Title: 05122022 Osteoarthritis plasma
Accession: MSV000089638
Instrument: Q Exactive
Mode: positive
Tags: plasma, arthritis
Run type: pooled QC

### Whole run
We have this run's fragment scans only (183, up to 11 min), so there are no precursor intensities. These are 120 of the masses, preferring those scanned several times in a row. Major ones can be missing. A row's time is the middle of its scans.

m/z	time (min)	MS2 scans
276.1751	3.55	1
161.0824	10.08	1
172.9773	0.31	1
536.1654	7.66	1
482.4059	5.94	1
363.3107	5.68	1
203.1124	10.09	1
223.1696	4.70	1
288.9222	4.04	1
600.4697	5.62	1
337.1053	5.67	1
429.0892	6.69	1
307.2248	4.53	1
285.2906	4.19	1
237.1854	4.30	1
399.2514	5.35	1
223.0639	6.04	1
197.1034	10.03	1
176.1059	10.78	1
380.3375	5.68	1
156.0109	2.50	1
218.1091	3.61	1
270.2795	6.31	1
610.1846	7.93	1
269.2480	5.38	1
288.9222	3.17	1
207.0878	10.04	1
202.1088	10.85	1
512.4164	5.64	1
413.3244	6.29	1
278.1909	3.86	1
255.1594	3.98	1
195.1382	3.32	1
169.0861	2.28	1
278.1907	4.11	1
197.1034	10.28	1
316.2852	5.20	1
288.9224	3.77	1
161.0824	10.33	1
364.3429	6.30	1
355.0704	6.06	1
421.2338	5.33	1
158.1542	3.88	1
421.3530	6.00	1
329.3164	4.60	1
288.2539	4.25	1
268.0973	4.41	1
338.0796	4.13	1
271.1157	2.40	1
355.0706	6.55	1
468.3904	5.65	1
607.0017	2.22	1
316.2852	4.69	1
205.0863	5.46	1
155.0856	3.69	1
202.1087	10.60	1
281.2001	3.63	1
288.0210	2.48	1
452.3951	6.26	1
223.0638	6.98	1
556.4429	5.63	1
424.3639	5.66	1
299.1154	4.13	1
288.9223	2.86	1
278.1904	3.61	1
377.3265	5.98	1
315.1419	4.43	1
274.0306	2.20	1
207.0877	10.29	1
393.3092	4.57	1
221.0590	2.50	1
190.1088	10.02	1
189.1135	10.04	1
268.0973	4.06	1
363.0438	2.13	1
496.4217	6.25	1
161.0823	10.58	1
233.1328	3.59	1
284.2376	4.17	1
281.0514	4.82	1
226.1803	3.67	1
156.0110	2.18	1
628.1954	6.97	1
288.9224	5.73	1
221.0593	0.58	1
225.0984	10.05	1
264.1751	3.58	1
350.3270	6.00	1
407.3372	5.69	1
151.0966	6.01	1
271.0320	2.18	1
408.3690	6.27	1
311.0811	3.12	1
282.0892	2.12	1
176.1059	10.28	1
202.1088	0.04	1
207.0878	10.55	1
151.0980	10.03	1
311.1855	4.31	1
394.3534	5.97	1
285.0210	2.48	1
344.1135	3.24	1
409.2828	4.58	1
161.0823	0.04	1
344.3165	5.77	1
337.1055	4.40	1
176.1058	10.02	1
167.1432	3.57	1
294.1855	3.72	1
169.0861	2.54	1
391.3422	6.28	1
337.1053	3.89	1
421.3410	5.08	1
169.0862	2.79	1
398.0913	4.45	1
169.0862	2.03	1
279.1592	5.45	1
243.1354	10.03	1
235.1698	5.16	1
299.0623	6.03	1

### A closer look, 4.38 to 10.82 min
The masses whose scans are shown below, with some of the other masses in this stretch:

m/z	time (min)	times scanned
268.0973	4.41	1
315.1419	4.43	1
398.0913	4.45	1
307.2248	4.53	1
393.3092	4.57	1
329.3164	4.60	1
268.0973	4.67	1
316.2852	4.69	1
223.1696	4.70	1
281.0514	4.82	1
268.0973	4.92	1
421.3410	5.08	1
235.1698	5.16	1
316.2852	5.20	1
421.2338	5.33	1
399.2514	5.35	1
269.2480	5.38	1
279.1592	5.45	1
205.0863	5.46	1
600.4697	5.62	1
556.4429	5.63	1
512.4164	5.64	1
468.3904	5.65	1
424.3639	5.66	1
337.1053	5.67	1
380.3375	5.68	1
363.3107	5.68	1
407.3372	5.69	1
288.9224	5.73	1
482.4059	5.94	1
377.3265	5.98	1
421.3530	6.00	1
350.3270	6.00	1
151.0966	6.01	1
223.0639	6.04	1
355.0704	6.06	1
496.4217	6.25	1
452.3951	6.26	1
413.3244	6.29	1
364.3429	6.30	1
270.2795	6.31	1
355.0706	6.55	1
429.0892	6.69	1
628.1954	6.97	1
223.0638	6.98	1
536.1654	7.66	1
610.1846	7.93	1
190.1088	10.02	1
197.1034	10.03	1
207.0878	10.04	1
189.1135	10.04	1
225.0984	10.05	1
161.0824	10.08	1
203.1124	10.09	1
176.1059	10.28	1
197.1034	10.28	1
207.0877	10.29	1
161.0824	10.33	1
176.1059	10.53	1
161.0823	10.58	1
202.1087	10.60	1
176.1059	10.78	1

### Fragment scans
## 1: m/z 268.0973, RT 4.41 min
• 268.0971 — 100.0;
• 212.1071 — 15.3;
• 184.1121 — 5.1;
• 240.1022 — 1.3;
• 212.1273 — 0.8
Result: Composition C16H14NO3+; not identified further. (p = 1.00). Class: Coumarins and derivatives.
Annotated peaks: 268.0971 C16H14NO3+ (precursor); 240.1022 C15H14NO2+; 212.1071 C14H14NO+; 184.1121 C13H14N+

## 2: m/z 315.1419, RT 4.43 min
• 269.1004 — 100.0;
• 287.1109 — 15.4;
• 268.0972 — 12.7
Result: Precursor loses C2H4 to 287.1109, C2H6O to 269.1004. Tentative formulas, best first: C19H23O2S+, score 0.30; C13H24NaO7+, score 0.24. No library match.

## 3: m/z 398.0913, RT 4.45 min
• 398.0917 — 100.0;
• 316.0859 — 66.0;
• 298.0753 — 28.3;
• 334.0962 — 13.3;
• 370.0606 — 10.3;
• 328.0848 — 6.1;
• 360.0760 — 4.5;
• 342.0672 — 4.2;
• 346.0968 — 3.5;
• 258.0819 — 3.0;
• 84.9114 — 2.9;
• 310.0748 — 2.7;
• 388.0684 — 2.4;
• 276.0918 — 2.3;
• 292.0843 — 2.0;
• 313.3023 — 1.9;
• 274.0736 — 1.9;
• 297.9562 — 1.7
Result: Precursor loses C2H4 to 370.0606. Tentative formulas, best first: C20H17ClN3O4+, score 0.27. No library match.

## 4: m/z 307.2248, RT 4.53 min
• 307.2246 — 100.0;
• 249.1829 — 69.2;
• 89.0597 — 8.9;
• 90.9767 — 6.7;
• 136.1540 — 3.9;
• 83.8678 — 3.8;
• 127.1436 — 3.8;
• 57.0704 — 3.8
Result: Ion formula probably C17H32NaO3+. A better scan would help confirm this. (p = 0.73).
Possible structures for C17H32O3 [M+Na]+ (probability): 2-tetradecyloxirane-2-carboxylic acid, CCCCCCCCCCCCCCC1(C(=O)O)CO1 (17%); not listed (83%)
Annotated peaks: 307.2246 C17H32NaO3+ (precursor); 249.1829 C14H26NaO2+; 57.0704 C4H9+

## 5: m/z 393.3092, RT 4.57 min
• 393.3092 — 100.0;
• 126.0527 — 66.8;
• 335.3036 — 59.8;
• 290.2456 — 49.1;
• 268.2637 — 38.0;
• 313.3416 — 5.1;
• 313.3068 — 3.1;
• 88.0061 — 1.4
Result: Likely Myristamidopropyl betaine, CCCCCCCCCCCCCC(=O)NCCC[N+](C)(C)CC(=O)[O-] or a close isomer (C21H42N2O3, [M+Na]+). (p = 0.74). Class: Carboxylic acids and derivatives.
Annotated peaks: 393.3092 C21H42N2NaO3+ (precursor); 335.3036 C19H40N2NaO+; 290.2456 C17H33NNaO+; 268.2637 C17H34NO+; 126.0527 C4H9NNaO2+

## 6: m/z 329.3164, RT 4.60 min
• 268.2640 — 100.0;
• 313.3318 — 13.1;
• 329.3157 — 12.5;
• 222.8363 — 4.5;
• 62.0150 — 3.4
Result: Ion formula probably C19H41N2O2+. (p = 0.90).
Possible structures for C19H40N2O2 [M+H]+ (probability): N,N-dimethyl-3-(tetradecanoylamino)propan-1-amine oxide, CCCCCCCCCCCCCC(=O)NCCC[N+](C)(C)[O-] (33%); N-[2-(2-hydroxyethylamino)ethyl]pentadecanamide, CCCCCCCCCCCCCCC(=O)NCCNCCO (3%); not listed (64%)
Annotated peaks: 329.3157 C19H41N2O2+ (precursor); 268.2640 C17H34NO+

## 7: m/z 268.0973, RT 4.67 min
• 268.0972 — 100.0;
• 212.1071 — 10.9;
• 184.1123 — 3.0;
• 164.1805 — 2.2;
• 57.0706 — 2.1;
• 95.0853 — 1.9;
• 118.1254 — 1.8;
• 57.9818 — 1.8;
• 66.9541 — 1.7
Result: Composition C16H14NO3+; not identified further. (p = 0.93). Class: Coumarins and derivatives.
Annotated peaks: 268.0972 C16H14NO3+ (precursor); 212.1071 C14H14NO+; 184.1123 C13H14N+

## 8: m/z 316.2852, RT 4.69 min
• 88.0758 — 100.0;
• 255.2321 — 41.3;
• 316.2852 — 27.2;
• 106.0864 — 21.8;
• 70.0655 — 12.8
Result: Likely N,N-bis(2-hydroxyethyl)tetradecanamide, CCCCCCCCCCCCCC(=O)N(CCO)CCO or a close isomer (C18H37NO3, [M+H]+). (p = 0.72). Class: Fatty Acyls.
Annotated peaks: 316.2852 C18H38NO3+ (precursor); 255.2321 C16H31O2+; 106.0864 C4H12NO2+; 88.0758 C4H10NO+; 70.0655 C4H8N+

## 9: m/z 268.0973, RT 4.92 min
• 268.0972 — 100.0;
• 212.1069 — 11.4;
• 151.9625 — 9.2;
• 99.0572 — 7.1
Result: Composition C16H14NO3+; not identified further.

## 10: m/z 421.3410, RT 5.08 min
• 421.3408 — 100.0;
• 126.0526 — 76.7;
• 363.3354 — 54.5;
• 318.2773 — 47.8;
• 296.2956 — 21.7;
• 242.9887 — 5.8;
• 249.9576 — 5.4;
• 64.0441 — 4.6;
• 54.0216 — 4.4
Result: Likely pendecamaine, CCCCCCCCCCCCCCCC(=O)NCCC[N+](C)(C)CC(=O)[O-] or a close isomer (C23H46N2O3, [M+Na]+). (p = 0.78).
Annotated peaks: 421.3408 C23H46N2NaO3+ (precursor); 363.3354 C21H44N2NaO+; 318.2773 C19H37NNaO+; 296.2956 C19H38NO+; 126.0526 C4H9NNaO2+

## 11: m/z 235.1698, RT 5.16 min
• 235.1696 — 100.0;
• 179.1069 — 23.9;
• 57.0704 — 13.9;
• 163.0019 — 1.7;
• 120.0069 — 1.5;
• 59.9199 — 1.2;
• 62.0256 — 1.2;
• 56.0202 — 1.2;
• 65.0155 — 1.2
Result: Likely formula C15H22O2 ([M+H]+, ion C15H23O2+). (p = 0.95).
Possible structures for C15H22O2 [M+H]+ (probability): 3,5-Ditert-butyl-4-hydroxybenzaldehyde, CC(C)(C)c1cc(C=O)cc(C(C)(C)C)c1O (33%); 3,5-Di-tert-butylsalicylaldehyde, CC(C)(C)c1cc(C=O)c(O)c(C(C)(C)C)c1 (7%); butan-2-yl 4-tert-butylbenzoate, CCC(C)OC(=O)c1ccc(C(C)(C)C)cc1 (4%); not listed (56%)
Annotated peaks: 235.1696 C15H23O2+ (precursor); 179.1069 C11H15O2+; 57.0704 C4H9+

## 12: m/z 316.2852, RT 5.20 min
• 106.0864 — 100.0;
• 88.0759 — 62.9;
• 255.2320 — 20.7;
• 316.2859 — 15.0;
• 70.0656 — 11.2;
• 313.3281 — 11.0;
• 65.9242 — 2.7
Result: Likely N,N-bis(2-hydroxyethyl)tetradecanamide, CCCCCCCCCCCCCC(=O)N(CCO)CCO or a close isomer (C18H37NO3, [M+H]+). (p = 0.73). Class: Fatty Acyls.
Annotated peaks: 316.2859 C18H38NO3+ (precursor); 255.2320 C16H31O2+; 106.0864 C4H12NO2+; 88.0759 C4H10NO+; 70.0656 C4H8N+

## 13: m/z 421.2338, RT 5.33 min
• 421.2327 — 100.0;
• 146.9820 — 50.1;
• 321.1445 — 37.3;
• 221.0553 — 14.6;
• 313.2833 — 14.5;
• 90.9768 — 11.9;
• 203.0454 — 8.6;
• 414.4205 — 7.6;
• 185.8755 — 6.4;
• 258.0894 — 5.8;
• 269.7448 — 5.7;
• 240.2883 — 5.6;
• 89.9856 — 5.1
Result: Tri(butoxyethyl)phosphate, CCCCOCCOP(=O)(OCCOCCCC)OCCOCCCC or a close isomer (C18H39O7P, [M+Na]+). (p = 0.92). Class: Organic phosphoric acids and derivatives.
Possible structures for C18H39O7P [M+Na]+ (probability): Tri(butoxyethyl)phosphate, CCCCOCCOP(=O)(OCCOCCCC)OCCOCCCC (40%); not listed (60%)
Annotated peaks: 421.2327 C18H39NaO7P+ (precursor); 321.1445 C12H27NaO6P+; 221.0553 C6H15NaO5P+; 203.0454 C6H13NaO4P+; 146.9820 C2H5NaO4P+

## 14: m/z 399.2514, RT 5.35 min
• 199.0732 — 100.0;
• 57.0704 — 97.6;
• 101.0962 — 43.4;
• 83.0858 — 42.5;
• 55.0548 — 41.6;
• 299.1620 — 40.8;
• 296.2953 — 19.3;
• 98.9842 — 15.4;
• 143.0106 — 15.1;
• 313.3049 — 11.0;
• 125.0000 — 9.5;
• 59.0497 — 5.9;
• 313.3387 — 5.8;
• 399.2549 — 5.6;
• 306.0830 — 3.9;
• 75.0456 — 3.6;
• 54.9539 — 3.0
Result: Elutes with scan 13, and together they fit one molecule, C18H39O7P, as [M+Na]+ there and [M+H]+ here. C18H39O7P, seen as [M+H]+; assigned to Tri(butoxyethyl)phosphate, CCCCOCCOP(=O)(OCCOCCCC)OCCOCCCC. (p = 0.97). Class: Organic phosphoric acids and derivatives.
Possible structures for C18H39O7P [M+H]+ (probability): Tri(butoxyethyl)phosphate, CCCCOCCOP(=O)(OCCOCCCC)OCCOCCCC (97%); not listed (3%)
Annotated peaks: 399.2549 C18H40O7P+ (precursor); 299.1620 C12H28O6P+ (*OP(=O)(OCCOCCCC)OCCOCCCC); 199.0732 C6H16O5P+; 143.0106 C2H8O5P+; 125.0000 C2H6O4P+; 101.0962 C6H13O+ (*CCOCCCC); 98.9842 H4O4P+; 83.0858 C6H11+; 59.0497 C3H7O+; 57.0704 C4H9+ (*CCCC); 55.0548 C4H7+

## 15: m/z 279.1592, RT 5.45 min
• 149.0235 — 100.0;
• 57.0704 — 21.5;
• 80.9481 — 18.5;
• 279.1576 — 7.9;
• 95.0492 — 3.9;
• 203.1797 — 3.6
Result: Likely formula C16H22O4 ([M+H]+, ion C16H23O4+). (p = 0.89). Class: Benzene and substituted derivatives.
Possible structures for C16H22O4 [M+H]+ (probability): O=C1CCC2(CC1)OOC1(O2)C2CC3CC(C2)CC1C3 (46%); Dibutyl phthalate, CCCCOC(=O)c1ccccc1C(=O)OCCCC (13%); Diisobutyl phthalate, CC(C)COC(=O)c1ccccc1C(=O)OCC(C)C (7%); not listed (34%)
Annotated peaks: 279.1576 C16H23O4+ (precursor); 149.0235 C8H5O3+; 57.0704 C4H9+

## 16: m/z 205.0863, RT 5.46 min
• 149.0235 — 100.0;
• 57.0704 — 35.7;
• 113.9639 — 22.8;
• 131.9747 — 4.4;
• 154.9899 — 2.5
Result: Likely Monobutyl phthalate, CCCCOC(=O)c1ccccc1C(=O)O (C12H14O4, [M+H-H2O]+). (p = 0.72). Class: Benzene and substituted derivatives.
Possible structures for C12H14O4 [M+H-H2O]+ (probability): Monobutyl phthalate, CCCCOC(=O)c1ccccc1C(=O)O (72%); not listed (28%)
Annotated peaks: 149.0235 C8H5O3+ (*C(=O)c1ccccc1C(=O)O); 57.0704 C4H9+ (*CCCC)

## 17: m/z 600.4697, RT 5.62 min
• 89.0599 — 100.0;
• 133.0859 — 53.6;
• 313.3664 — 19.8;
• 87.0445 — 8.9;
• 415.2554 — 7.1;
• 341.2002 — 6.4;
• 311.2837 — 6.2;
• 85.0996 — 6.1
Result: Likely Polidocanol, CCCCCCCCCCCCOCCOCCOCCOCCOCCOCCOCCOCCOCCO or a close isomer (C30H62O10, [M+NH4]+). (p = 0.82). Class: Organooxygen compounds.
Annotated peaks: 415.2554 C18H39O10+; 133.0859 C6H13O3+; 89.0599 C4H9O2+; 87.0445 C4H7O2+

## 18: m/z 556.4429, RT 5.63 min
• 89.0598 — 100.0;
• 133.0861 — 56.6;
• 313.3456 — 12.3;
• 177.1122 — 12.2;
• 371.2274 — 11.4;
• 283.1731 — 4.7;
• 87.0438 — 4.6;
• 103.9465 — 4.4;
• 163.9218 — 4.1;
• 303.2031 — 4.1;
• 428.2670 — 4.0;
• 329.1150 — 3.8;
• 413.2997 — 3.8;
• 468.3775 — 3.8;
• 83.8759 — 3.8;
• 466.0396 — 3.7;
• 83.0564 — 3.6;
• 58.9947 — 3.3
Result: Likely Octaethylene glycol monododecyl ether, CCCCCCCCCCCCOCCOCCOCCOCCOCCOCCOCCOCCO or a close isomer (C28H58O9, [M+NH4]+). (p = 0.74).
Annotated peaks: 371.2274 C16H35O9+; 313.3456 C21H45O+; 177.1122 C8H17O4+; 133.0861 C6H13O3+; 89.0598 C4H9O2+; 87.0438 C4H7O2+

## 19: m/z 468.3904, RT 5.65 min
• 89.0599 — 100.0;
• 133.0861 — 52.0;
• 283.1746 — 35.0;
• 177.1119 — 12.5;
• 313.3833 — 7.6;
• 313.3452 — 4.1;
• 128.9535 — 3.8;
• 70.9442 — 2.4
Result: Likely formula C24H50O7 ([M+NH4]+, ion C24H54NO7+). (p = 0.89). Class: Organooxygen compounds.
Possible structures for C24H50O7 [M+NH4]+ (probability): Hexaethylene glycol monododecyl ether, CCCCCCCCCCCCOCCOCCOCCOCCOCCOCCO (15%); CCCCCCCCCCC(C)OCCOCCOCCOCCOCCOCCO (in silico) (5%); CCCCCCCC(CCCC)OCCOCCOCCOCCOCCOCCO (4%); not listed (76%)
Annotated peaks: 313.3452 C21H45O+; 283.1746 C12H27O7+

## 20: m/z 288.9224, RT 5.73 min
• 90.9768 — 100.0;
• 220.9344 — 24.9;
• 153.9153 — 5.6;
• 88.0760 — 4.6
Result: Likely inorganic or metal-containing ion. (p = 0.65)

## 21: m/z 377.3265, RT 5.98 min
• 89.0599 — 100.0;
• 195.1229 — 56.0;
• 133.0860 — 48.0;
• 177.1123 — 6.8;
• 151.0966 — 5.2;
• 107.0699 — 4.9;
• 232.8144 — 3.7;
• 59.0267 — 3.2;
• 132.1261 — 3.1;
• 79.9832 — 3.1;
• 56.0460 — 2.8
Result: Likely formula C21H44O5 ([M+H]+, ion C21H45O5+). (p = 0.97). Class: Organooxygen compounds.
Possible structures for C21H44O5 [M+H]+ (probability): 2-[2-[2-(2-tridecoxyethoxy)ethoxy]ethoxy]ethanol, CCCCCCCCCCCCCOCCOCCOCCOCCO (46%); 2-[2-[2-[2-(11-methyldodecoxy)ethoxy]ethoxy]ethoxy]ethanol, CC(C)CCCCCCCCCCOCCOCCOCCOCCO (3%); not listed (51%)
Annotated peaks: 195.1229 C8H19O5+; 151.0966 C6H15O4+; 107.0699 C4H11O3+

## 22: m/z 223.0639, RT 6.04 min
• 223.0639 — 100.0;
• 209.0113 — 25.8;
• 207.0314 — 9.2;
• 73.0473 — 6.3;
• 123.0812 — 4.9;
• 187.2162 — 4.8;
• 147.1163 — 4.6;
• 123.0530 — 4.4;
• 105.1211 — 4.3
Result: No confident formula. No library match.

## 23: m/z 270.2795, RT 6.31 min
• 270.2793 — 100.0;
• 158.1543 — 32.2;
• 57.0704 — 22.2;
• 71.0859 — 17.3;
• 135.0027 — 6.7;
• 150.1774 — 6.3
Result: Likely formula C17H35NO ([M+H]+, ion C17H36NO+). (p = 0.96).
Possible structures for C17H35NO [M+H]+ (probability): N,N-bis(2-ethylhexyl)formamide, CCCCC(CC)CN(C=O)CC(CC)CCCC (28%); N,N-dioctylformamide, CCCCCCCCN(C=O)CCCCCCCC (6%); N-octylnonanamide, CCCCCCCCNC(=O)CCCCCCCC (4%); not listed (62%)
Annotated peaks: 270.2793 C17H36NO+ (precursor); 158.1543 C9H20NO+; 71.0859 C5H11+; 57.0704 C4H9+

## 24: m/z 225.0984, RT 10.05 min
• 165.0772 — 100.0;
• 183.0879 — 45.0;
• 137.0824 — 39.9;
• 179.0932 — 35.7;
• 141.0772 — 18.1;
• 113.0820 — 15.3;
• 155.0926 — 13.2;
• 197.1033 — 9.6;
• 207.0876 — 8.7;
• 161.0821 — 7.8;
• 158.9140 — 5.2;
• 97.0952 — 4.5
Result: Likely formula C9H12N4O3 ([M+H]+, ion C9H13N4O3+). (p = 0.84).
Annotated peaks: 207.0876 C9H11N4O2+; 197.1033 C8H13N4O2+; 183.0879 C7H11N4O2+; 179.0932 C8H11N4O+; 165.0772 C7H9N4O+; 161.0821 C8H9N4+; 155.0926 C6H11N4O+; 141.0772 C5H9N4O+; 137.0824 C6H9N4+; 113.0820 C4H9N4+

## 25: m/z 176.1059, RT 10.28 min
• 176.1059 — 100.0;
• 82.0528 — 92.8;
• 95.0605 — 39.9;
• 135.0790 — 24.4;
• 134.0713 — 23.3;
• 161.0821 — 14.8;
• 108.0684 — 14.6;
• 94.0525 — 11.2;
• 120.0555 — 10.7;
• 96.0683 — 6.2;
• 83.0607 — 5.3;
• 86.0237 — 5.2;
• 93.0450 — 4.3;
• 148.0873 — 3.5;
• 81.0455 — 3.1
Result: Fragments with one fitting formula: 134.0713 C7H8N3+, 120.0555 C6H6N3+. No confident formula. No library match.

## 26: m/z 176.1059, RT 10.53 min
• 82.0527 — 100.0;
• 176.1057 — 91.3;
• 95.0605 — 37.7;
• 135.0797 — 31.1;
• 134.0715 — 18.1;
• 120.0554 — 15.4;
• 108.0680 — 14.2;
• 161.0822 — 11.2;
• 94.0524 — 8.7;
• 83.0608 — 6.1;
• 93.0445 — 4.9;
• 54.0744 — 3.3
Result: Fragments with one fitting formula: 120.0554 C6H6N3+. No confident formula. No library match.

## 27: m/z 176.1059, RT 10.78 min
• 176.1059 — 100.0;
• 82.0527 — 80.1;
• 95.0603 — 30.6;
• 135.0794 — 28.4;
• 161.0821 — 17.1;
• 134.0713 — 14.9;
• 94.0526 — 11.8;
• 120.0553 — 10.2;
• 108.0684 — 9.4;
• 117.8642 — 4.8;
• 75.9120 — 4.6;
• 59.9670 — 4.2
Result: Fragments with one fitting formula: 134.0713 C7H8N3+, 120.0553 C6H6N3+. No confident formula. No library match.

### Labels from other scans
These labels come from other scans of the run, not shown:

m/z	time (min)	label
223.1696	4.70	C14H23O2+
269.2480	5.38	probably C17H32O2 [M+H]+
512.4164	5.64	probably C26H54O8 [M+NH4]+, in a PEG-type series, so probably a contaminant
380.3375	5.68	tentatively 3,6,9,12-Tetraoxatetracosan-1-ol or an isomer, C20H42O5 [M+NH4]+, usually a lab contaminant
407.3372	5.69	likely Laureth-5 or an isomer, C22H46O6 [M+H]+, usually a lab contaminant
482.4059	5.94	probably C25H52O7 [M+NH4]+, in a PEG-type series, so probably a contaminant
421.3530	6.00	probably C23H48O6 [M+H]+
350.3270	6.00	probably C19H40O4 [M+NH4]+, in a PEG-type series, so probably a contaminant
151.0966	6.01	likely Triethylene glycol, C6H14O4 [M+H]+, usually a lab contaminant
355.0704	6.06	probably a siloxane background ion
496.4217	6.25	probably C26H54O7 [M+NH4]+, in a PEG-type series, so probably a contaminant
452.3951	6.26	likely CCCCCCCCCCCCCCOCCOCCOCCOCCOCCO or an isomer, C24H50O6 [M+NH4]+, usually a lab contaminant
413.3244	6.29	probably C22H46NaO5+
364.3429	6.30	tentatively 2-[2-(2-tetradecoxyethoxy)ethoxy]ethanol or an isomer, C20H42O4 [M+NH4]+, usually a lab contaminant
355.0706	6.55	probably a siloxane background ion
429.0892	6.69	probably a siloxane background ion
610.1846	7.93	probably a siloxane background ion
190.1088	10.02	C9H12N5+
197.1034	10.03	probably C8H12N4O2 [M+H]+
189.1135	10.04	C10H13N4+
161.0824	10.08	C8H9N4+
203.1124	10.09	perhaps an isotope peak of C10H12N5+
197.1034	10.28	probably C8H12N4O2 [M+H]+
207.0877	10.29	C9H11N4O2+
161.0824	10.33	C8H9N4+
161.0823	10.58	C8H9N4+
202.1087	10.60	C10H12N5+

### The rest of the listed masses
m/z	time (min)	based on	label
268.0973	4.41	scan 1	C16H14NO3+
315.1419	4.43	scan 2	unknown
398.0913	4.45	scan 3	unknown
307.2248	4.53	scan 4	tentatively C17H32NaO3+
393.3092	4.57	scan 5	likely Myristamidopropyl betaine or an isomer, C21H42N2O3 [M+Na]+, usually a lab contaminant
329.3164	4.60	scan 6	tentatively C19H41N2O2+
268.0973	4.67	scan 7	C16H14NO3+
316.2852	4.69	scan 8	likely N,N-bis(2-hydroxyethyl)tetradecanamide or an isomer, C18H37NO3 [M+H]+, usually a lab contaminant
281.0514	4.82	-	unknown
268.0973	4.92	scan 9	probably C16H14NO3+
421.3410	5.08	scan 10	likely pendecamaine or an isomer, C23H46N2O3 [M+Na]+, usually a lab contaminant
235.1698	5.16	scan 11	probably C15H22O2 [M+H]+
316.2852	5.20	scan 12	likely N,N-bis(2-hydroxyethyl)tetradecanamide or an isomer, C18H37NO3 [M+H]+, usually a lab contaminant
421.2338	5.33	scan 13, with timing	probably [M+Na]+ of the molecule that gives 399.2514 (Tri(butoxyethyl)phosphate), usually a lab contaminant
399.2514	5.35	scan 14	Tri(butoxyethyl)phosphate, C18H39O7P [M+H]+, usually a lab contaminant
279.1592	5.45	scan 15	probably C16H22O4 [M+H]+
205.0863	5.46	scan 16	likely Monobutyl phthalate, C12H14O4 [M+H-H2O]+, usually a lab contaminant
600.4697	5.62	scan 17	likely Polidocanol or an isomer, C30H62O10 [M+NH4]+, usually a lab contaminant
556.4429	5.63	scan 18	likely Octaethylene glycol monododecyl ether or an isomer, C28H58O9 [M+NH4]+, usually a lab contaminant
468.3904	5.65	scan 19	probably C24H50O7 [M+NH4]+, in a PEG-type series, so probably a contaminant
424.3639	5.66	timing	probably [M+NH4]+ of the molecule that gives 407.3372 (likely Laureth-5 or an isomer), usually a lab contaminant
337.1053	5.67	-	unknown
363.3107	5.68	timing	probably [M+H]+ of the molecule that gives 380.3375 (tentatively 3,6,9,12-Tetraoxatetracosan-1-ol or an isomer), usually a lab contaminant
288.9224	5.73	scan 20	probably an inorganic or metal-containing ion
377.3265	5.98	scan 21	probably C21H44O5 [M+H]+
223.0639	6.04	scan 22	unknown
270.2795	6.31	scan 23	probably C17H35NO [M+H]+
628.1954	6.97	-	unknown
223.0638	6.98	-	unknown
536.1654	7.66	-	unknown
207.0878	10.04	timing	probably [M+H-H2O]+ of the molecule that gives 225.0984 (C9H12N4O3)
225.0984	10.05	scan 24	probably C9H12N4O3 [M+H]+
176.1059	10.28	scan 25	unknown
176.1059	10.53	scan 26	unknown
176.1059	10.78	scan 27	unknown

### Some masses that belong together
- At 5.35 min, 2 masses probably come from one molecule, Tri(butoxyethyl)phosphate (C18H39O7P), usually a lab contaminant: 399.2514 [M+H]+ and 421.2338 [M+Na]+.
- At 5.68 min, 2 masses probably come from one molecule, tentatively 3,6,9,12-Tetraoxatetracosan-1-ol or an isomer (C20H42O5), usually a lab contaminant: 380.3375 [M+NH4]+ and 363.3107 [M+H]+.
- At 5.69 min, 2 masses probably come from one molecule, likely Laureth-5 or an isomer (C22H46O6), usually a lab contaminant: 407.3372 [M+H]+ and 424.3639 [M+NH4]+.
- At 10.05 min, 2 masses probably come from one molecule, C9H12N4O3: 225.0984 [M+H]+ and 207.0878 [M+H-H2O]+.